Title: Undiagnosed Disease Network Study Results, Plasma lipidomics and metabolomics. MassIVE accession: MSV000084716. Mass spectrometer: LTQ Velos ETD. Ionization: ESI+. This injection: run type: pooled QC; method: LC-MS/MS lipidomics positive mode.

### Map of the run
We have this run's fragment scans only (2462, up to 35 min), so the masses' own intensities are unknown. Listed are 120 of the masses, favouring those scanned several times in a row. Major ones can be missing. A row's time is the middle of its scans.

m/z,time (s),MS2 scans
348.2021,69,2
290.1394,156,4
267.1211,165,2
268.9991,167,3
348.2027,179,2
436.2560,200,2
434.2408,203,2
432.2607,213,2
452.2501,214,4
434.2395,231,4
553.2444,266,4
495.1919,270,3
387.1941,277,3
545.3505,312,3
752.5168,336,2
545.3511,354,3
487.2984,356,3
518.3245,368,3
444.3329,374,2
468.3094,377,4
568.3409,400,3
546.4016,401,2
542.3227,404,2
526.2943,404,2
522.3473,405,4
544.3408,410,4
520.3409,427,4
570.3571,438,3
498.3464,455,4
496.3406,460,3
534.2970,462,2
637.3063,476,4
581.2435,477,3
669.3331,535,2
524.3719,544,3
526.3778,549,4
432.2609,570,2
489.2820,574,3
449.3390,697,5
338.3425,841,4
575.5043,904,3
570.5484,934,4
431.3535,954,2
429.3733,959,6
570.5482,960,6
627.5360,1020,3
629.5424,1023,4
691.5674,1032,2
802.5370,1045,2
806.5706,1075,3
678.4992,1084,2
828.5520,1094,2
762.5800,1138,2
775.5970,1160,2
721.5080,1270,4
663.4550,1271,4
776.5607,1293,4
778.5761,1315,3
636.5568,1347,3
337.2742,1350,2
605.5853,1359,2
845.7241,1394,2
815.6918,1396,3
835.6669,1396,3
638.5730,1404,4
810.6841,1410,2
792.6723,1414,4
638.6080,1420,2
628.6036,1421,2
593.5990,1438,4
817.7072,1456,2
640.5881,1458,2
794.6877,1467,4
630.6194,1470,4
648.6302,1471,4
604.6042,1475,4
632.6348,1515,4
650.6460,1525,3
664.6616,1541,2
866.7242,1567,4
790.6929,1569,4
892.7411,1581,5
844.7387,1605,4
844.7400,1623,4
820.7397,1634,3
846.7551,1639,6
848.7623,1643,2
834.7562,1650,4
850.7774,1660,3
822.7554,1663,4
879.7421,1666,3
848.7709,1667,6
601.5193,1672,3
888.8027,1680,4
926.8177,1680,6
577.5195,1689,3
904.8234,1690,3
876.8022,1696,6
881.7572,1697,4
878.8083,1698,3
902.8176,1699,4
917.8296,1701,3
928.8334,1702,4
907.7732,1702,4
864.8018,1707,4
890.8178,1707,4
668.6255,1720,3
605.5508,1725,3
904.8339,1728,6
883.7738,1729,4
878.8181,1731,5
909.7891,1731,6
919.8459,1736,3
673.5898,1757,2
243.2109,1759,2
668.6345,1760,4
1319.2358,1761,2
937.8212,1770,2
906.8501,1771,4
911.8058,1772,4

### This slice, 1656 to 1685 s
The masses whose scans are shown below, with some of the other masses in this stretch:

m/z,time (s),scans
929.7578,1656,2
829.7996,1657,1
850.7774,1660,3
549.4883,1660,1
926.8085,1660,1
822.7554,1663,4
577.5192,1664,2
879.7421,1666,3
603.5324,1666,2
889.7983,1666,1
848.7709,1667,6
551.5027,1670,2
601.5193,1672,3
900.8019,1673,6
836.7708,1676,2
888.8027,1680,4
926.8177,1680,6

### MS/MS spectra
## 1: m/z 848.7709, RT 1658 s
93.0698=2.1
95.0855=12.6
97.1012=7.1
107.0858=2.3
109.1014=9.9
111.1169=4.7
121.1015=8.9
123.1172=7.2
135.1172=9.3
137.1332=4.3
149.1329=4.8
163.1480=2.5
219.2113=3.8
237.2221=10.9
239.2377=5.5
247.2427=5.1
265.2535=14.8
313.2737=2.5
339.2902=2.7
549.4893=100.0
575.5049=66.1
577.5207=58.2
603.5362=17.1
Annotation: [M+NH4]+ of TG 50:2, C53H98O6 (rule-based lipid annotation). Only the total of carbons and double bonds is known.
Assigned peaks:
- 95.0855 C7H11+
- 97.1012 C7H13+
- 109.1014 C8H13+
- 111.1169 C8H15+
- 121.1015 C9H13+
- 123.1172 C9H15+
- 135.1172 C10H15+
- 137.1332 C10H17+
- 149.1329 C11H17+
- 237.2221 C16H29O+
- 239.2377 C16H31O+
- 247.2427 C18H31+
- 265.2535 C18H33O+
- 549.4893 C35H65O4+
- 575.5049 C37H67O4+
- 577.5207 C37H69O4+
- 603.5362 C39H71O4+

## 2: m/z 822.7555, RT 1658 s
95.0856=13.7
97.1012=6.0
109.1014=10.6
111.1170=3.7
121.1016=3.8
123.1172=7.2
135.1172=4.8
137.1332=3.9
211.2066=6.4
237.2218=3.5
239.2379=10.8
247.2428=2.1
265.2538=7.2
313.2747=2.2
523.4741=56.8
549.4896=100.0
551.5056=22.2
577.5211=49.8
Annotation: triacylglycerol; TG 48:1; C51H96O6; [M+NH4]+. Only the total of carbons and double bonds is known.
Assigned peaks:
- 95.0856 C7H11+
- 97.1012 C7H13+
- 109.1014 C8H13+
- 123.1172 C9H15+
- 135.1172 C10H15+
- 211.2066 C14H27O+
- 239.2379 C16H31O+
- 265.2538 C18H33O+
- 523.4741 C33H63O4+
- 549.4896 C35H65O4+
- 551.5056 C35H67O4+
- 577.5211 C37H69O4+

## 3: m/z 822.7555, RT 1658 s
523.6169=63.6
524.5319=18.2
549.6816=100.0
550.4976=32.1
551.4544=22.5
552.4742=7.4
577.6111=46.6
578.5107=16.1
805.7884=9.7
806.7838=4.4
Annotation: Tentative composition C51H100NO6+.

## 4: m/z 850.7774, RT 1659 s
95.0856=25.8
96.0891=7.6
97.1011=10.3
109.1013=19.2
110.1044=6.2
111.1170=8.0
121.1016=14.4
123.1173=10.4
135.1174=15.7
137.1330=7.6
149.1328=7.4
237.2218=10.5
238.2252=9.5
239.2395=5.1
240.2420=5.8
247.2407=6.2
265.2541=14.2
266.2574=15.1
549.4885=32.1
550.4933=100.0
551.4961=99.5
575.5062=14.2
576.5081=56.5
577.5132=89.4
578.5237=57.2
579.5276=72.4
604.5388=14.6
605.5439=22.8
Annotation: Composition C53H102NO6+; not identified further. What was isolated is the M+2 isotope of that ion.

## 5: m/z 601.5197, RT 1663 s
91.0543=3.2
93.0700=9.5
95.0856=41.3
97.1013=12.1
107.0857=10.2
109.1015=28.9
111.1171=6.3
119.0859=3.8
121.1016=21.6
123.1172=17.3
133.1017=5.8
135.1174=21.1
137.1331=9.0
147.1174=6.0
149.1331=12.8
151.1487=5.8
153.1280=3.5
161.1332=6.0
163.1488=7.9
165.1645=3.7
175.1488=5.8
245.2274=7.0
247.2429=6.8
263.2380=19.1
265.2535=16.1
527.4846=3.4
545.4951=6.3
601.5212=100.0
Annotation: Tentative composition C39H69O4+.
Assigned peaks:
- 91.0543 C7H7+
- 93.0700 C7H9+
- 95.0856 C7H11+
- 97.1013 C7H13+
- 107.0857 C8H11+
- 109.1015 C8H13+
- 111.1171 C8H15+
- 119.0859 C9H11+
- 121.1016 C9H13+
- 123.1172 C9H15+
- 133.1017 C10H13+
- 135.1174 C10H15+
- 137.1331 C10H17+
- 147.1174 C11H15+
- 149.1331 C11H17+
- 151.1487 C11H19+
- 153.1280 C10H17O+
- 161.1332 C12H17+
- 163.1488 C12H19+
- 165.1645 C12H21+
- 175.1488 C13H19+
- 245.2274 C18H29+
- 247.2429 C18H31+
- 263.2380 C18H31O+
- 265.2535 C18H33O+
- 527.4846 C36H63O2+ loss of C3H6O2
- 545.4951 C36H65O3+ loss of C3H4O
- 601.5212 C39H69O4+ precursor

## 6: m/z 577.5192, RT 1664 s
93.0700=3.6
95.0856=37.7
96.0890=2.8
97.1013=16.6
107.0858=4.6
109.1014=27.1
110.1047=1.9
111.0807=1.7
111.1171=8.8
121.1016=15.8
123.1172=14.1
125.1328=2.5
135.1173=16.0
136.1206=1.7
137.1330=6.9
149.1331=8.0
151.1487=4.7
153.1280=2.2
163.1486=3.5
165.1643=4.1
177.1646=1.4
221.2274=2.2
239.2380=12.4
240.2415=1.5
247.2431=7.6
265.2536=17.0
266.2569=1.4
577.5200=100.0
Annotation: Composition C37H69O4+; not identified further.
Assigned peaks:
- 93.0700 C7H9+
- 95.0856 C7H11+
- 97.1013 C7H13+
- 107.0858 C8H11+
- 109.1014 C8H13+
- 111.0807 C7H11O+
- 111.1171 C8H15+
- 121.1016 C9H13+
- 123.1172 C9H15+
- 125.1328 C9H17+
- 135.1173 C10H15+
- 137.1330 C10H17+
- 149.1331 C11H17+
- 151.1487 C11H19+
- 153.1280 C10H17O+
- 163.1486 C12H19+
- 165.1643 C12H21+
- 221.2274 C16H29+
- 239.2380 C16H31O+
- 247.2431 C18H31+
- 265.2536 C18H33O+
- 577.5200 C37H69O4+ precursor

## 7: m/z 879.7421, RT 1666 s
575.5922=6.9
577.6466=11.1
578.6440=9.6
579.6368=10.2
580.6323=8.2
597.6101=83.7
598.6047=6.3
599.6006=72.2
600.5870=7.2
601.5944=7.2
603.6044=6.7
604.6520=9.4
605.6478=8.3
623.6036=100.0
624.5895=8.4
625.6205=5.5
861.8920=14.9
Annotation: Composition C55H100NaO6+; not identified further. This scan alone may not settle the call.

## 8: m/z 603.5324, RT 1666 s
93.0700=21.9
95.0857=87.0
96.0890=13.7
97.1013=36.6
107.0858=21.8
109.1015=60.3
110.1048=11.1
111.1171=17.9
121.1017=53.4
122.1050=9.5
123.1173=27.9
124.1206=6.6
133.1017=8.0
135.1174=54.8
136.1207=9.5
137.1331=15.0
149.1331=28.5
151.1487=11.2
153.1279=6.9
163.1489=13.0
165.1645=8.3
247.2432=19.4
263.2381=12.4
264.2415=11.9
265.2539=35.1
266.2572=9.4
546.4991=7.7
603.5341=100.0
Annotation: Composition C39H71O4+; not identified further. Likely class: Glycerolipids.
Assigned peaks:
- 93.0700 C7H9+
- 95.0857 C7H11+
- 97.1013 C7H13+
- 107.0858 C8H11+
- 109.1015 C8H13+
- 111.1171 C8H15+
- 121.1017 C9H13+
- 123.1173 C9H15+
- 133.1017 C10H13+
- 135.1174 C10H15+
- 137.1331 C10H17+
- 149.1331 C11H17+
- 151.1487 C11H19+
- 153.1279 C10H17O+
- 163.1489 C12H19+
- 165.1645 C12H21+
- 247.2432 C18H31+
- 263.2381 C18H31O+
- 265.2539 C18H33O+
- 603.5341 C39H71O4+ precursor

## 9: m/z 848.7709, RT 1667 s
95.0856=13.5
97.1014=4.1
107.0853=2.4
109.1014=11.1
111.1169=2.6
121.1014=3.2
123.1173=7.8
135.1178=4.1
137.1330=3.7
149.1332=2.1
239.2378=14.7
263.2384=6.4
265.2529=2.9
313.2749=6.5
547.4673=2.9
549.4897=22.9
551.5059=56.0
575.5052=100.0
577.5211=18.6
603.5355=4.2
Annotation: Lipid: TG 50:2 (C53H98O6, [M+NH4]+). Only the total of carbons and double bonds is known.
Assigned peaks:
- 95.0856 C7H11+
- 97.1014 C7H13+
- 109.1014 C8H13+
- 123.1173 C9H15+
- 135.1178 C10H15+
- 239.2378 C16H31O+
- 263.2384 C18H31O+
- 313.2749 C19H37O3+
- 549.4897 C35H65O4+
- 551.5059 C35H67O4+
- 575.5052 C37H67O4+
- 577.5211 C37H69O4+
- 603.5355 C39H71O4+

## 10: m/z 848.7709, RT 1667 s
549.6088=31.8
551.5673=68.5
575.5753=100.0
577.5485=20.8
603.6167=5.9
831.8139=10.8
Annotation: Composition C53H102NO6+; not identified further. Likely class: Glycerolipids. This scan alone may not settle the call.
Assigned peaks:
- 575.5753 C39H75O2+

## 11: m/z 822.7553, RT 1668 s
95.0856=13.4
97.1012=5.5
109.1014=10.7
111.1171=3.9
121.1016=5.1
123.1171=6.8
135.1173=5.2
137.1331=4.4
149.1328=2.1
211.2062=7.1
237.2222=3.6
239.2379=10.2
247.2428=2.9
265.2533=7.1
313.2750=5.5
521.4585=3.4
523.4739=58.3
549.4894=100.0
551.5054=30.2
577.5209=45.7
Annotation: triacylglycerol; TG 48:1; C51H96O6; [M+NH4]+. Sum composition; the individual chains are not resolved.
Assigned peaks:
- 95.0856 C7H11+
- 97.1012 C7H13+
- 109.1014 C8H13+
- 121.1016 C9H13+
- 123.1171 C9H15+
- 135.1173 C10H15+
- 137.1331 C10H17+
- 211.2062 C14H27O+
- 239.2379 C16H31O+
- 265.2533 C18H33O+
- 313.2750 C19H37O3+
- 523.4739 C33H63O4+
- 549.4894 C35H65O4+
- 551.5054 C35H67O4+
- 577.5209 C37H69O4+

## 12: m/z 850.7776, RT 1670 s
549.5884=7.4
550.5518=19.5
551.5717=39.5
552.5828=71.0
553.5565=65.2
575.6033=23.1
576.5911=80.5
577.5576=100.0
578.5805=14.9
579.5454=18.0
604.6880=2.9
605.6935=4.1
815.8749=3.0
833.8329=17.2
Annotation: Tentative composition C53H102NO6+. What was isolated is the M+2 isotope of that ion.

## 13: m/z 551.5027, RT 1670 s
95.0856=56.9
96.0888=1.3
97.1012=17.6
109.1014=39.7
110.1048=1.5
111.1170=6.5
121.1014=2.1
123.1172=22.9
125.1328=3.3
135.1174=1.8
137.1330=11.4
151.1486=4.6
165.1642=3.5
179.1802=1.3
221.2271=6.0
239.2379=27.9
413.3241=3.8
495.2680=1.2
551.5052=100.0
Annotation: Composition C35H67O4+; not identified further.
Assigned peaks:
- 95.0856 C7H11+
- 97.1012 C7H13+
- 109.1014 C8H13+
- 111.1170 C8H15+
- 123.1172 C9H15+
- 125.1328 C9H17+
- 137.1330 C10H17+
- 151.1486 C11H19+
- 165.1642 C12H21+
- 221.2271 C16H29+
- 239.2379 C16H31O+
- 551.5052 C35H67O4+ precursor

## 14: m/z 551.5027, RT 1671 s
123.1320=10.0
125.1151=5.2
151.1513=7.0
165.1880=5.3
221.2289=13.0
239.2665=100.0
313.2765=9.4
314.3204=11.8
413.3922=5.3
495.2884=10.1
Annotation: Composition C35H67O4+; not identified further. This scan alone may not settle the call.

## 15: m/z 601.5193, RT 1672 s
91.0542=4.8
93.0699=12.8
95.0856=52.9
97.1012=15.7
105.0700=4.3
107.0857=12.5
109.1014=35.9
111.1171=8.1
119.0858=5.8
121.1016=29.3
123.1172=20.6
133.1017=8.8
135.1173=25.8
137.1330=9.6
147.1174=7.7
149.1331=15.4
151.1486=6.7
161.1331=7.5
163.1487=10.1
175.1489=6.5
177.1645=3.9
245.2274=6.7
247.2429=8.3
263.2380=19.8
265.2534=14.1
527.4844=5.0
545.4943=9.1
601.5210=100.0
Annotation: Tentative composition C39H69O4+.
Assigned peaks:
- 91.0542 C7H7+
- 93.0699 C7H9+
- 95.0856 C7H11+
- 97.1012 C7H13+
- 105.0700 C8H9+
- 107.0857 C8H11+
- 109.1014 C8H13+
- 111.1171 C8H15+
- 119.0858 C9H11+
- 121.1016 C9H13+
- 123.1172 C9H15+
- 133.1017 C10H13+
- 135.1173 C10H15+
- 137.1330 C10H17+
- 147.1174 C11H15+
- 149.1331 C11H17+
- 151.1486 C11H19+
- 161.1331 C12H17+
- 163.1487 C12H19+
- 175.1489 C13H19+
- 177.1645 C13H21+
- 245.2274 C18H29+
- 247.2429 C18H31+
- 263.2380 C18H31O+
- 265.2534 C18H33O+
- 527.4844 C36H63O2+ loss of C3H6O2
- 545.4943 C36H65O3+ loss of C3H4O
- 601.5210 C39H69O4+ precursor

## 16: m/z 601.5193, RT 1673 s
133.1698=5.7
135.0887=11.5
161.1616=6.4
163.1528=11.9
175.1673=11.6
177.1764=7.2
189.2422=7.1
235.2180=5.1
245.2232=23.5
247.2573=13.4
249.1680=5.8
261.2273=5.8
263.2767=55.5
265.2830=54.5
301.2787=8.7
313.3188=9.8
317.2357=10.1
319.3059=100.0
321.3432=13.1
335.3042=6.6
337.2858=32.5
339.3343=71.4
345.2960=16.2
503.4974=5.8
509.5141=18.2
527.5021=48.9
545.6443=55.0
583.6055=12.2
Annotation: Tentative composition C39H69O4+.

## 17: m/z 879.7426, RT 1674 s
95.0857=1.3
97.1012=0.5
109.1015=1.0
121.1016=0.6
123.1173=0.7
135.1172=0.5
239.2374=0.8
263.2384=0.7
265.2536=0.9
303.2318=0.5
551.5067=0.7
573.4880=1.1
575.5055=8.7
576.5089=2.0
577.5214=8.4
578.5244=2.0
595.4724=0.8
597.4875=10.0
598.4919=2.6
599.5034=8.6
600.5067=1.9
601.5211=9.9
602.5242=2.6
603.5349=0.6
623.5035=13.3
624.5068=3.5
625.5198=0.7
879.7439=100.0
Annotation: Likely formula C55H100O6 ([M+Na]+, ion C55H100NaO6+).
Assigned peaks:
- 95.0857 C7H11+
- 109.1015 C8H13+
- 121.1016 C9H13+
- 123.1173 C9H15+
- 239.2374 C16H31O+
- 263.2384 C18H31O+
- 265.2536 C18H33O+
- 303.2318 C20H31O2+
- 551.5067 C35H67O4+
- 575.5055 C37H67O4+
- 577.5214 C37H69O4+
- 595.4724 C37H64NaO4+
- 601.5211 C39H69O4+
- 623.5035 C39H68NaO4+
- 879.7439 C55H100NaO6+ precursor

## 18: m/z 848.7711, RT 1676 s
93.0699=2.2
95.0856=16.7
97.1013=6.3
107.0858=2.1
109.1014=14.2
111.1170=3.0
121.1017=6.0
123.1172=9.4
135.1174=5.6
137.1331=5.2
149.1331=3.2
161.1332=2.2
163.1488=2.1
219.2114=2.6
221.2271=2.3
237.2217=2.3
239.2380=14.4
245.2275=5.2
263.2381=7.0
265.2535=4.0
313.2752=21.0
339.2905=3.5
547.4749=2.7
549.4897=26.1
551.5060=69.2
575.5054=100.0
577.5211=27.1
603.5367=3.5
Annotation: triacylglycerol; TG 50:2; C53H98O6; [M+NH4]+. Sum composition; the individual chains are not resolved.
Assigned peaks:
- 95.0856 C7H11+
- 97.1013 C7H13+
- 109.1014 C8H13+
- 121.1017 C9H13+
- 123.1172 C9H15+
- 135.1174 C10H15+
- 137.1331 C10H17+
- 239.2380 C16H31O+
- 245.2275 C18H29+
- 263.2381 C18H31O+
- 313.2752 C19H37O3+
- 549.4897 C35H65O4+
- 551.5060 C35H67O4+
- 575.5054 C37H67O4+
- 577.5211 C37H69O4+

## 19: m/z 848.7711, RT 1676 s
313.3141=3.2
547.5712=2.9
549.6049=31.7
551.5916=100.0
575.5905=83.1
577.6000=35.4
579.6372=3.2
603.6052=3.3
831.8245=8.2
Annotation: Composition C53H102NO6+; not identified further. This scan alone may not settle the call. Much of the strong signal is not assigned to this ion.

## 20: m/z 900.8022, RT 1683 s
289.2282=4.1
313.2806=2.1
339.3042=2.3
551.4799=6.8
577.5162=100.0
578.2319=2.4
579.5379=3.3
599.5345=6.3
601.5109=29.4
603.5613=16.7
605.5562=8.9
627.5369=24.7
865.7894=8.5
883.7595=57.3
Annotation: Tentative composition C57H106NO6+.

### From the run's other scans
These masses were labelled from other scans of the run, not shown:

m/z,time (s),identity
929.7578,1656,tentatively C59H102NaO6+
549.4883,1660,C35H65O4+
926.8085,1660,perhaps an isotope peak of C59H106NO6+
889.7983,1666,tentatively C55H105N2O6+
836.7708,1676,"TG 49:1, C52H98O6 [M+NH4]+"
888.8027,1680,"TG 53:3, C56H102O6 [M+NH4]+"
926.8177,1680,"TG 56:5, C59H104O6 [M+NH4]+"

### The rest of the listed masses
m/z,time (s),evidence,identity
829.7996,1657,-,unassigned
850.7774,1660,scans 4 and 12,perhaps an isotope peak of C53H102NO6+
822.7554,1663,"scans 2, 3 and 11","TG 48:1, C51H96O6 [M+NH4]+"
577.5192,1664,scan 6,C37H69O4+
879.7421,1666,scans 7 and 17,probably C55H100O6 [M+Na]+
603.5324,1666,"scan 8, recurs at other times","C39H71O4+ (perhaps background, or a peak's tail)"
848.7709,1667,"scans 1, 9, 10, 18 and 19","TG 50:2, C53H98O6 [M+NH4]+"
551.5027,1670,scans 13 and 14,C35H67O4+
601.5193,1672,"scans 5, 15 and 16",tentatively C39H69O4+
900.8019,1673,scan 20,tentatively C57H106NO6+